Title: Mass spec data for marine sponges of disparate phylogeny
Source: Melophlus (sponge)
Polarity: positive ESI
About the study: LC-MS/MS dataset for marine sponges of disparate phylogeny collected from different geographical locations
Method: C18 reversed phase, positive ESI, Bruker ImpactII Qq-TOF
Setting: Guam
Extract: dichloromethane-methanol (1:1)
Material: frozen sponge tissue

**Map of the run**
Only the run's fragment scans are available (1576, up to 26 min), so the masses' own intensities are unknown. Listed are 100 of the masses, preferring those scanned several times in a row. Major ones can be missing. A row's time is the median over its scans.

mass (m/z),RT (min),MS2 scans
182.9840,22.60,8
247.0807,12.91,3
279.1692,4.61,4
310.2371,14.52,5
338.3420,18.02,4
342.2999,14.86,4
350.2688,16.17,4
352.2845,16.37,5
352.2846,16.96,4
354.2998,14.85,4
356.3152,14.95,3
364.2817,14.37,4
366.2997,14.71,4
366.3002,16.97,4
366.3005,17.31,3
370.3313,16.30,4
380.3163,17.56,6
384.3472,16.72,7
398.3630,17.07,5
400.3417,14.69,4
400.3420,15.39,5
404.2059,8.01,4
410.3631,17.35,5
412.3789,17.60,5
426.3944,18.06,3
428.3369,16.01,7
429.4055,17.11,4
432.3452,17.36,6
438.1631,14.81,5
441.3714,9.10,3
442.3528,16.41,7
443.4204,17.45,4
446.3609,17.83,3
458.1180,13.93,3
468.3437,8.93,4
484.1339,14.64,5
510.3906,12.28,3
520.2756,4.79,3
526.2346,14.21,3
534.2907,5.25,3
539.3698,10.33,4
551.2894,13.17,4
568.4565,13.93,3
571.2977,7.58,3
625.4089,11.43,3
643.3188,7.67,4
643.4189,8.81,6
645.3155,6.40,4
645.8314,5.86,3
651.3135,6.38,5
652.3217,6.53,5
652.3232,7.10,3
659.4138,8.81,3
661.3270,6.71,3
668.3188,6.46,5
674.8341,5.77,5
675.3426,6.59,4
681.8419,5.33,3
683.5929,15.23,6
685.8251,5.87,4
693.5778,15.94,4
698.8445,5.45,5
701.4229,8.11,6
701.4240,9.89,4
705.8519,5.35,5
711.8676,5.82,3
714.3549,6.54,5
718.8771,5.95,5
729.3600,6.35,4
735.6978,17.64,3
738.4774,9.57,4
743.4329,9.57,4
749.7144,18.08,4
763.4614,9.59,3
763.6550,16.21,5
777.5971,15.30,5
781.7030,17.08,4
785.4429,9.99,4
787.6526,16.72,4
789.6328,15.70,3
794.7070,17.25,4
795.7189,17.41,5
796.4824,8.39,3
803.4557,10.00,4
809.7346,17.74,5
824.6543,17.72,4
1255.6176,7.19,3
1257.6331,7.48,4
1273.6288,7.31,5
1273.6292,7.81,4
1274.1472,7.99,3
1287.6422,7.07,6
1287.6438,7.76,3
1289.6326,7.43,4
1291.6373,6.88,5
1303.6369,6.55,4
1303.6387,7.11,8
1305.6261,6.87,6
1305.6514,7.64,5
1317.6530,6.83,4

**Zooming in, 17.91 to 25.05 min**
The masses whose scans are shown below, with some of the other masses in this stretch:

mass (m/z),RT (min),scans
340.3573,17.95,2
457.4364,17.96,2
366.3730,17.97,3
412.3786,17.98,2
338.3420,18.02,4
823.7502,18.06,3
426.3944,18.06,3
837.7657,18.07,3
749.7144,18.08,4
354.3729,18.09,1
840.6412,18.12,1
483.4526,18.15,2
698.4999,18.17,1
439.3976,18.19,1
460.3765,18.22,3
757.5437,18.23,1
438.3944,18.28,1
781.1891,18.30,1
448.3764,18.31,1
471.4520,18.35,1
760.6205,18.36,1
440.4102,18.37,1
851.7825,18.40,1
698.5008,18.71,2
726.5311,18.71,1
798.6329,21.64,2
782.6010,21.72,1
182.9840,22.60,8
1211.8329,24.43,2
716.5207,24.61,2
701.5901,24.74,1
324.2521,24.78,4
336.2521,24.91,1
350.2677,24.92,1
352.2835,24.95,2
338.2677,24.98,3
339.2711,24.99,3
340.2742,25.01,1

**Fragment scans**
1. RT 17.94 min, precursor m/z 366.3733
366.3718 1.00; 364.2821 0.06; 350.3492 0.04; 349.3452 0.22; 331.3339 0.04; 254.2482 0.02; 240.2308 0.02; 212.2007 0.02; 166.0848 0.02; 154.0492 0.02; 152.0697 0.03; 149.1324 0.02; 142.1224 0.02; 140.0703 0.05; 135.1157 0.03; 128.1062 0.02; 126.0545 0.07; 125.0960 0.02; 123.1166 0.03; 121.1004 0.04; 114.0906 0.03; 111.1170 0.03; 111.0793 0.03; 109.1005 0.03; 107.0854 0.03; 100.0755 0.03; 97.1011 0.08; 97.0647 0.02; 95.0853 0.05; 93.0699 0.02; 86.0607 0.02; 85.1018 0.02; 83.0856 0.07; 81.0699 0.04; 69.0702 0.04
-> Likely the lipid FA 24:1 amide (C24H47NO, [M+H]+).
Annotated peaks: 69.0702: C5H9+ | 81.0699: C6H9+ | 83.0856: C6H11+ | 85.1018: C6H13+ | 86.0607: C4H8NO+ | 93.0699: C7H9+ | 95.0853: C7H11+ | 97.0647: C6H9O+ | 97.1011: C7H13+ | 100.0755: C5H10NO+ | 107.0854: C8H11+ | 109.1005: C8H13+ | 111.0793: C7H11O+ | 111.1170: C8H15+ | 114.0906: C6H12NO+ | 121.1004: C9H13+ | 123.1166: C9H15+ | 125.0960: C8H13O+ | 128.1062: C7H14NO+ | 135.1157: C10H15+ | 142.1224: C8H16NO+ | 149.1324: C11H17+ | 212.2007: C13H26NO+ | 240.2308: C15H30NO+ | 254.2482: C16H32NO+ | 331.3339: C24H43+ loss of H2O + NH3 | 349.3452: C24H45O+ loss of NH3 | 366.3718: precursor

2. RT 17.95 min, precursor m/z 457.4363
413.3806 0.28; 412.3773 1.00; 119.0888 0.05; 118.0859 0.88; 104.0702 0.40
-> Mass differences fit C2H7N to 412.3773. By mass alone: 118.0859 C5H12NO2+, 104.0702 C4H10NO2+. Formula candidates: C27H57N2O3+, score 0.32.

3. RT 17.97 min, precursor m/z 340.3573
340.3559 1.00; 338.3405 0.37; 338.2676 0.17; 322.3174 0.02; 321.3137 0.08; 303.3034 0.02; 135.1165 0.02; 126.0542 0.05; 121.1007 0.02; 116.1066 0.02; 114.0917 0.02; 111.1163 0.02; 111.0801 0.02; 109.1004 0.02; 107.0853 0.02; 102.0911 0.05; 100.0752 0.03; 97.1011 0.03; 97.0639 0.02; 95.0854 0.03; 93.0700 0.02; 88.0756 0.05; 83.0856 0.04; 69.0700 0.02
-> The ion is C22H46NO+. A better scan would help confirm this.

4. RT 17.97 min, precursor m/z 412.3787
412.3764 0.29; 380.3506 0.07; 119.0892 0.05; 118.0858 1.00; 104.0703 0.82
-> Ion C25H50NO3+, likely [M+H]+ of C25H49NO3; structure open.
Annotated peaks: 104.0703: C4H10NO2+ | 118.0858: C5H12NO2+ | 380.3506: C24H46NO2+ loss of CH4O | 412.3764: precursor

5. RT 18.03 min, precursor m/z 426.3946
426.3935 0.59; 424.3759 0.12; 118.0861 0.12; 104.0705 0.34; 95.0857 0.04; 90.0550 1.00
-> Ion C26H52NO3+, likely [M+H]+ of C26H51NO3; structure open. Class: Carboxylic acids and derivatives.
Annotated peaks: 90.0550: C3H8NO2+ | 95.0857: C7H11+ | 104.0705: C4H10NO2+ | 118.0861: C5H12NO2+ | 426.3935: precursor

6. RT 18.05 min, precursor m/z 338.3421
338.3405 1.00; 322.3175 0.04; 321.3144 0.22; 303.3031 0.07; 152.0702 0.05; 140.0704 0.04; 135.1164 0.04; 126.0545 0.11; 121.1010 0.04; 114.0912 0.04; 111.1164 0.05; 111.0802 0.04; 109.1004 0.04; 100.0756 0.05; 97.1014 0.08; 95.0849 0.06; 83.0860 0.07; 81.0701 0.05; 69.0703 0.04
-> Ion C22H44NO+, likely [M+H]+ of C22H43NO; structure open. Class: Fatty Acyls.
Annotated peaks: 69.0703: C5H9+ | 81.0701: C6H9+ | 83.0860: C6H11+ | 95.0849: C7H11+ | 97.1014: C7H13+ | 100.0756: C5H10NO+ | 109.1004: C8H13+ | 111.0802: C7H11O+ | 111.1164: C8H15+ | 114.0912: C6H12NO+ | 121.1010: C9H13+ | 135.1164: C10H15+ | 303.3031: C22H39+ loss of H2O + NH3 | 321.3144: C22H41O+ loss of NH3 | 338.3405: precursor

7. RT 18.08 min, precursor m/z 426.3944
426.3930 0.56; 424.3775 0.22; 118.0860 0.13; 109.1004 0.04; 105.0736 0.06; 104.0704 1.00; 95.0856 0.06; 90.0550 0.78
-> Ion C26H52NO3+, likely [M+H]+ of C26H51NO3; structure open.
Annotated peaks: 90.0550: C3H8NO2+ | 95.0856: C7H11+ | 104.0704: C4H10NO2+ | 109.1004: C8H13+ | 118.0860: C5H12NO2+ | 426.3930: precursor

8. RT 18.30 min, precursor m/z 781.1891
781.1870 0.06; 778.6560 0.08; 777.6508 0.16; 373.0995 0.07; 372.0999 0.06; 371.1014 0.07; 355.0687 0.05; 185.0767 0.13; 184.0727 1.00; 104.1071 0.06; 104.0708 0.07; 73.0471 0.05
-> By mass alone: 104.1071 C5H14NO+, 104.0708 C4H10NO2+.

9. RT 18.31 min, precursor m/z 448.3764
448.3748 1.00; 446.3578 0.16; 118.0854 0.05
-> Tentative composition C26H51NNaO3+. This ion alone may not settle the call.

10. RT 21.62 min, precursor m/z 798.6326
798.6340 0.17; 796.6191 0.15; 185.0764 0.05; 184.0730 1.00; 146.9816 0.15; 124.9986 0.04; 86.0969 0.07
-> Ion C46H89NO7P+, likely [M+H]+ of C46H88NO7P; structure open. Class: Glycerophospholipids.
Annotated peaks: 86.0969: C5H12N+ | 124.9986: C2H6O4P+ | 184.0730: C5H15NO4P+ | 798.6340: precursor

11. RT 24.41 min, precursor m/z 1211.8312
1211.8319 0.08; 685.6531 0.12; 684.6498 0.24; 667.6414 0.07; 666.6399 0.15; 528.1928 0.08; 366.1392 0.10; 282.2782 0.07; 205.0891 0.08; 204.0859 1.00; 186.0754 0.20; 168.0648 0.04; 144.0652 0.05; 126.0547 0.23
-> Tentatively CCCCCCCCCCCCCCCCCCCCCCC(O)C(=O)NC(COC1OC(CO)C(O)C(OC2OC(CO)C(O)C(O)C2NC(C)=O)C1OC1OC(CO)C(O)C(O)C1O)C(O)C(O)CCCCCCCCCCCCCC or a related isomer (C62H118N2O20, [M+H]+).
Annotated peaks: 126.0547: C6H8NO2+ | 144.0652: C6H10NO3+ | 168.0648: C8H10NO3+ | 186.0754: C8H12NO4+ | 204.0859: C8H14NO5+ | 282.2782: C18H36NO+ | 366.1392: C14H24NO10+ | 1211.8319: precursor

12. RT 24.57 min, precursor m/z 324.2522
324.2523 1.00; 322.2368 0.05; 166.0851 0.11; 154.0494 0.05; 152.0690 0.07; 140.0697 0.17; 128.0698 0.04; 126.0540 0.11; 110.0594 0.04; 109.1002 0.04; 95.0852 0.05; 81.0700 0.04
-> Ion C19H34NO3+, likely [M+H]+ of C19H33NO3; structure open. Class: Pyrrolidines.
Candidates for C19H33NO3 [M+H]+, with the chance of each: Melophlin O, CCC(C)CCCCCCCCC(O)=C1C(=O)C(C)N(C)C1=O 0.15 | Melophlin N, CC(C)CCCCCCCCCC(O)=C1C(=O)C(C)N(C)C1=O 0.12 | Melophlin C, CCCCCCCC(C)CCCC(O)=C1C(=O)C(C)N(C)C1=O 0.09 | melophlin B, CCCCCCCCC(C)CCC(O)=C1C(=O)C(C)N(C)C1=O 0.06 | something else 0.58
Annotated peaks: 81.0700: C6H9+ | 95.0852: C7H11+ | 109.1002: C8H13+ | 110.0594: C6H8NO+ | 126.0540: C6H8NO2+ | 128.0698: C6H10NO2+ | 140.0697: C7H10NO2+ | 152.0690: C8H10NO2+ | 154.0494: C7H8NO3+ | 166.0851: C9H12NO2+ | 324.2523: precursor

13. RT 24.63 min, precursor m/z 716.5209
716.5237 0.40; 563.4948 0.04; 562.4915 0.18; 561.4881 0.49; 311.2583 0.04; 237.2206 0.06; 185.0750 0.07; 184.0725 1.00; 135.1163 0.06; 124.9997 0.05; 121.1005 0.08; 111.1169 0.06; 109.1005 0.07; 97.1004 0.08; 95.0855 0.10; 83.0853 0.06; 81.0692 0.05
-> The ion is C39H75NO8P+. Class: Glycerophospholipids.
Annotated peaks: 81.0692: C6H9+ | 83.0853: C6H11+ | 95.0855: C7H11+ | 97.1004: C7H13+ | 109.1005: C8H13+ | 111.1169: C8H15+ | 121.1005: C9H13+ | 124.9997: C2H6O4P+ | 135.1163: C10H15+ | 184.0725: C5H15NO4P+ | 237.2206: C16H29O+ | 311.2583: C19H35O3+ | 561.4881: C36H65O4+ | 716.5237: precursor

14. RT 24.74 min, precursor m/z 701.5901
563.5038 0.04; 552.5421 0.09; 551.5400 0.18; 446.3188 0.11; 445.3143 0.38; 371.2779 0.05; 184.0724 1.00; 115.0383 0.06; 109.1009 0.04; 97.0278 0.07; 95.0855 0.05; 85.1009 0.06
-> By mass alone: 115.0383 C5H7O3+, 95.0855 C7H11+, 85.1009 C6H13+.

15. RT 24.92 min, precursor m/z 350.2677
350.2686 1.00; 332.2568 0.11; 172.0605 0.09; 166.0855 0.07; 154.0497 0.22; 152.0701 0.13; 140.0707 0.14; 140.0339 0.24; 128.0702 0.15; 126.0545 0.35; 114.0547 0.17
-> Ion C21H36NO3+, likely [M+H]+ of C21H35NO3; structure open.
Candidates for C21H35NO3 [M+H]+, with the chance of each: CCCCCCC=CCCCCCCCC(O)=C1C(=O)CN(C)C1=O (in silico) 0.10 | something else 0.90
Annotated peaks: 114.0547: C5H8NO2+ | 126.0545: C6H8NO2+ | 128.0702: C6H10NO2+ | 140.0339: C6H6NO3+ | 140.0707: C7H10NO2+ | 152.0701: C8H10NO2+ | 154.0497: C7H8NO3+ | 166.0855: C9H12NO2+ | 332.2568: C21H34NO2+ loss of H2O | 350.2686: precursor

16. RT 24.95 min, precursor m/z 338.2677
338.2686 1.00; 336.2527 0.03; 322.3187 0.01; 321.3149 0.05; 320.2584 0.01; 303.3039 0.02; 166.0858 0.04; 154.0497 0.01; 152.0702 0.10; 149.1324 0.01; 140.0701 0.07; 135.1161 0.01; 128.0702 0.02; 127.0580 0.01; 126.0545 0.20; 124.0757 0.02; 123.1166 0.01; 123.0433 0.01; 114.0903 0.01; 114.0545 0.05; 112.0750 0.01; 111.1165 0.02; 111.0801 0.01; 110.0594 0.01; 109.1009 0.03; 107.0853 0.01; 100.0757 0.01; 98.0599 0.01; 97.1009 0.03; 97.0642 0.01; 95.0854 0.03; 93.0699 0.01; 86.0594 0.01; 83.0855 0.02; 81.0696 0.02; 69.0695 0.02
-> [M+H]+ of C20H35NO3; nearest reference C(CCCCCCCCCC)CCC(=O)c1c(O)c(C)n(C)c1O, or a close isomer. Chain, branch and double-bond positions are not determined.
Annotated peaks: 69.0695: C5H9+ | 81.0696: C6H9+ | 83.0855: C6H11+ | 86.0594: C4H8NO+ | 93.0699: C7H9+ | 95.0854: C7H11+ | 97.1009: C7H13+ | 98.0599: C5H8NO+ | 109.1009: C8H13+ | 110.0594: C6H8NO+ | 112.0750: C6H10NO+ | 114.0545: C5H8NO2+ | 123.0433: C7H7O2+ | 123.1166: C9H15+ | 124.0757: C7H10NO+ | 126.0545: C6H8NO2+ | 128.0702: C6H10NO2+ | 140.0701: C7H10NO2+ | 152.0702: C8H10NO2+ | 154.0497: C7H8NO3+ | 166.0858: C9H12NO2+ | 320.2584: C20H34NO2+ loss of H2O | 338.2686: precursor

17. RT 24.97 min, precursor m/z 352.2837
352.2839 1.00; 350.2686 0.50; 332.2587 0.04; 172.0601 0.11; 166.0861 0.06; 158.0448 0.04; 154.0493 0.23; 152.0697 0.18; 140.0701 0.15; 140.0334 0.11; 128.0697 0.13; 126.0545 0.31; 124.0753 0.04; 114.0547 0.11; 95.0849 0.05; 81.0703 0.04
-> Ion C21H38NO3+, likely [M+H]+ of C21H37NO3; structure open.
Candidates for C21H37NO3 [M+H]+, with the chance of each: CC(C)CCC(C)CCCCCCCCC(O)=C1C(=O)CN(C)C1=O 0.06 | melophlin Q, CC(C)CCCCCCCCCCCC(O)=C1C(=O)C(C)N(C)C1=O 0.05 | CC(C)CCCCCCCCCCCCC(O)=C1C(=O)CN(C)C1=O 0.04 | CCC(C)CCCCCCCCCCCC(O)=C1C(=O)CN(C)C1=O 0.03 | something else 0.82
Annotated peaks: 81.0703: C6H9+ | 95.0849: C7H11+ | 114.0547: C5H8NO2+ | 124.0753: C7H10NO+ | 126.0545: C6H8NO2+ | 128.0697: C6H10NO2+ | 140.0334: C6H6NO3+ | 140.0701: C7H10NO2+ | 152.0697: C8H10NO2+ | 154.0493: C7H8NO3+ | 166.0861: C9H12NO2+ | 352.2839: precursor

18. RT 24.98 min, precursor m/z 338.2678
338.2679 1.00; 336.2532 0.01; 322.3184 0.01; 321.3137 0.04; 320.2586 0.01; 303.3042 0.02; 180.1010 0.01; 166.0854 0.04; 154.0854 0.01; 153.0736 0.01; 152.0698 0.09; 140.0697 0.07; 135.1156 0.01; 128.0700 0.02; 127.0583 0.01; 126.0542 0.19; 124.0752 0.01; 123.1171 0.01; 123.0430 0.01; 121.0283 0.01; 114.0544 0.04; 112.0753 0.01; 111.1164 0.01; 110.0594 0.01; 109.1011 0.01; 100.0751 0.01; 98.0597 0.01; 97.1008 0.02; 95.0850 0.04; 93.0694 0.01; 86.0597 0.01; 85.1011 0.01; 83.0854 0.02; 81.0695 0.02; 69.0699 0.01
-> [M+H]+ of C20H35NO3; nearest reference CCCCCCCCCCCCCC(=O)c1c(O)c(C)n(C)c1O, or a close isomer. The spectrum does not place double bonds or branches.
Annotated peaks: 69.0699: C5H9+ | 81.0695: C6H9+ | 83.0854: C6H11+ | 85.1011: C6H13+ | 86.0597: C4H8NO+ | 93.0694: C7H9+ | 95.0850: C7H11+ | 97.1008: C7H13+ | 98.0597: C5H8NO+ | 109.1011: C8H13+ | 110.0594: C6H8NO+ | 112.0753: C6H10NO+ | 114.0544: C5H8NO2+ | 121.0283: C7H5O2+ | 123.0430: C7H7O2+ | 123.1171: C9H15+ | 124.0752: C7H10NO+ | 126.0542: C6H8NO2+ | 128.0700: C6H10NO2+ | 140.0697: C7H10NO2+ | 152.0698: C8H10NO2+ | 154.0854: C8H12NO2+ | 166.0854: C9H12NO2+ | 180.1010: C10H14NO2+ | 320.2586: C20H34NO2+ loss of H2O | 338.2679: precursor

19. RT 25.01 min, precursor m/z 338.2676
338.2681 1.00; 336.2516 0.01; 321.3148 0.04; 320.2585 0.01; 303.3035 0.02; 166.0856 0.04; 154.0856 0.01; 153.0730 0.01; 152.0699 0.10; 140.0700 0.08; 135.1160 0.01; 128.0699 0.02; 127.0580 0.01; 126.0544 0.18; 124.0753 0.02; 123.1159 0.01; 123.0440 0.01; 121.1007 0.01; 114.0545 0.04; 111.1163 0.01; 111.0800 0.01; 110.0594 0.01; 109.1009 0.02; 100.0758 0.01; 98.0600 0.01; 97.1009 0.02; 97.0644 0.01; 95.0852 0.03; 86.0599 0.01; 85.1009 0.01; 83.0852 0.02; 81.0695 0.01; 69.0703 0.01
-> C20H35NO3, [M+H]+, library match (level 2). SMILES C(C)CCCCCCCCCCCC(=O)c1c(O)c(C)n(C)c1O Branching and double-bond position are not determined by this spectrum.
Annotated peaks: 69.0703: C5H9+ | 81.0695: C6H9+ | 83.0852: C6H11+ | 85.1009: C6H13+ | 86.0599: C4H8NO+ | 95.0852: C7H11+ | 97.1009: C7H13+ | 98.0600: C5H8NO+ | 109.1009: C8H13+ | 110.0594: C6H8NO+ | 114.0545: C5H8NO2+ | 123.0440: C7H7O2+ | 123.1159: C9H15+ | 124.0753: C7H10NO+ | 126.0544: C6H8NO2+ | 128.0699: C6H10NO2+ | 140.0700: C7H10NO2+ | 152.0699: C8H10NO2+ | 154.0856: C8H12NO2+ | 166.0856: C9H12NO2+ | 320.2585: C20H34NO2+ loss of H2O | 338.2681: precursor

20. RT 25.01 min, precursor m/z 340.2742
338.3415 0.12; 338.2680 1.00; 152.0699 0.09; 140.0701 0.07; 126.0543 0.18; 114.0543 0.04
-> Ion C20H36NO3+, likely [M+H]+ of C20H35NO3; structure open. What was isolated is the M+2 isotope of that ion.

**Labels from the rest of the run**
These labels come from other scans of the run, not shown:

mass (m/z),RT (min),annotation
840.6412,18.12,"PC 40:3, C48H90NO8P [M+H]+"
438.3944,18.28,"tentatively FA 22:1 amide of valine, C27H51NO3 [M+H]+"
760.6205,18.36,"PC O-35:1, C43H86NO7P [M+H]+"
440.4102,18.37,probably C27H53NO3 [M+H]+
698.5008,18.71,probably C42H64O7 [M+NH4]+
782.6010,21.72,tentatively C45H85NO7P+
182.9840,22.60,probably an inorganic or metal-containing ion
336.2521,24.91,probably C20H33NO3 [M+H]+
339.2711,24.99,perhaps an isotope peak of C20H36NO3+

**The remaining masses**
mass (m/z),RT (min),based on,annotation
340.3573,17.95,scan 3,probably C22H46NO+
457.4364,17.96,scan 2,unlabelled
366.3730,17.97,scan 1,"likely FA 24:1 amide, C24H47NO [M+H]+, usually a lab contaminant"
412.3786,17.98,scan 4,probably C25H49NO3 [M+H]+
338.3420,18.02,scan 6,probably C22H43NO [M+H]+
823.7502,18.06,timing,probably [2M+H]+ of the molecule that gives 412.3786 (C25H49NO3)
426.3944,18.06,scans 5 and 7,probably C26H51NO3 [M+H]+
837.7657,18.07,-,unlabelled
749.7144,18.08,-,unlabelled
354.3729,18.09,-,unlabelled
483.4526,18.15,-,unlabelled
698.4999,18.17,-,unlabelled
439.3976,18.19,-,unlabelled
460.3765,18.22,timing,probably [M+Na]+ of the molecule that gives 438.3944 (tentatively FA 22:1 amide of valine)
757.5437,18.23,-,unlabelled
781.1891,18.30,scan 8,unlabelled
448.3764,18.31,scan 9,tentatively C26H51NNaO3+
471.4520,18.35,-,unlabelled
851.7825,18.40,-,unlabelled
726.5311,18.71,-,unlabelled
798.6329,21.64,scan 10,probably C46H88NO7P [M+H]+
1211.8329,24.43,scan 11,"tentatively CCCCCCCCCCCCCCCCCCCCCCC(O)C(=O)NC(COC1OC(CO)C(O)C(OC2OC(CO)C(O)C(O)C2NC(C)=O)C1OC1OC(CO)C(O)C(O)C1O)C(O)C(O)CCCCCCCCCCCCCC or an isomer, C62H118N2O20 [M+H]+"
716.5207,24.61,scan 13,C39H75NO8P+
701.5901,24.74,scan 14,unlabelled
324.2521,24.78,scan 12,probably C19H33NO3 [M+H]+
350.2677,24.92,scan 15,probably C21H35NO3 [M+H]+
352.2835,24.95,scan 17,probably C21H37NO3 [M+H]+
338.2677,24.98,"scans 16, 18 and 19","putatively CCCCCCCCCCCCCC(=O)c1c(O)c(C)n(C)c1O or an isomer, C20H35NO3 [M+H]+"
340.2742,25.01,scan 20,perhaps an isotope peak of C20H36NO3+

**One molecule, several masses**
- At 17.98 min, 2 masses probably come from one molecule, C25H49NO3: 412.3786 [M+H]+ and 823.7502 [2M+H]+.
- At 18.28 min, 2 masses probably come from one molecule, tentatively FA 22:1 amide of valine (C27H51NO3): 438.3944 [M+H]+ and 460.3765 [M+Na]+.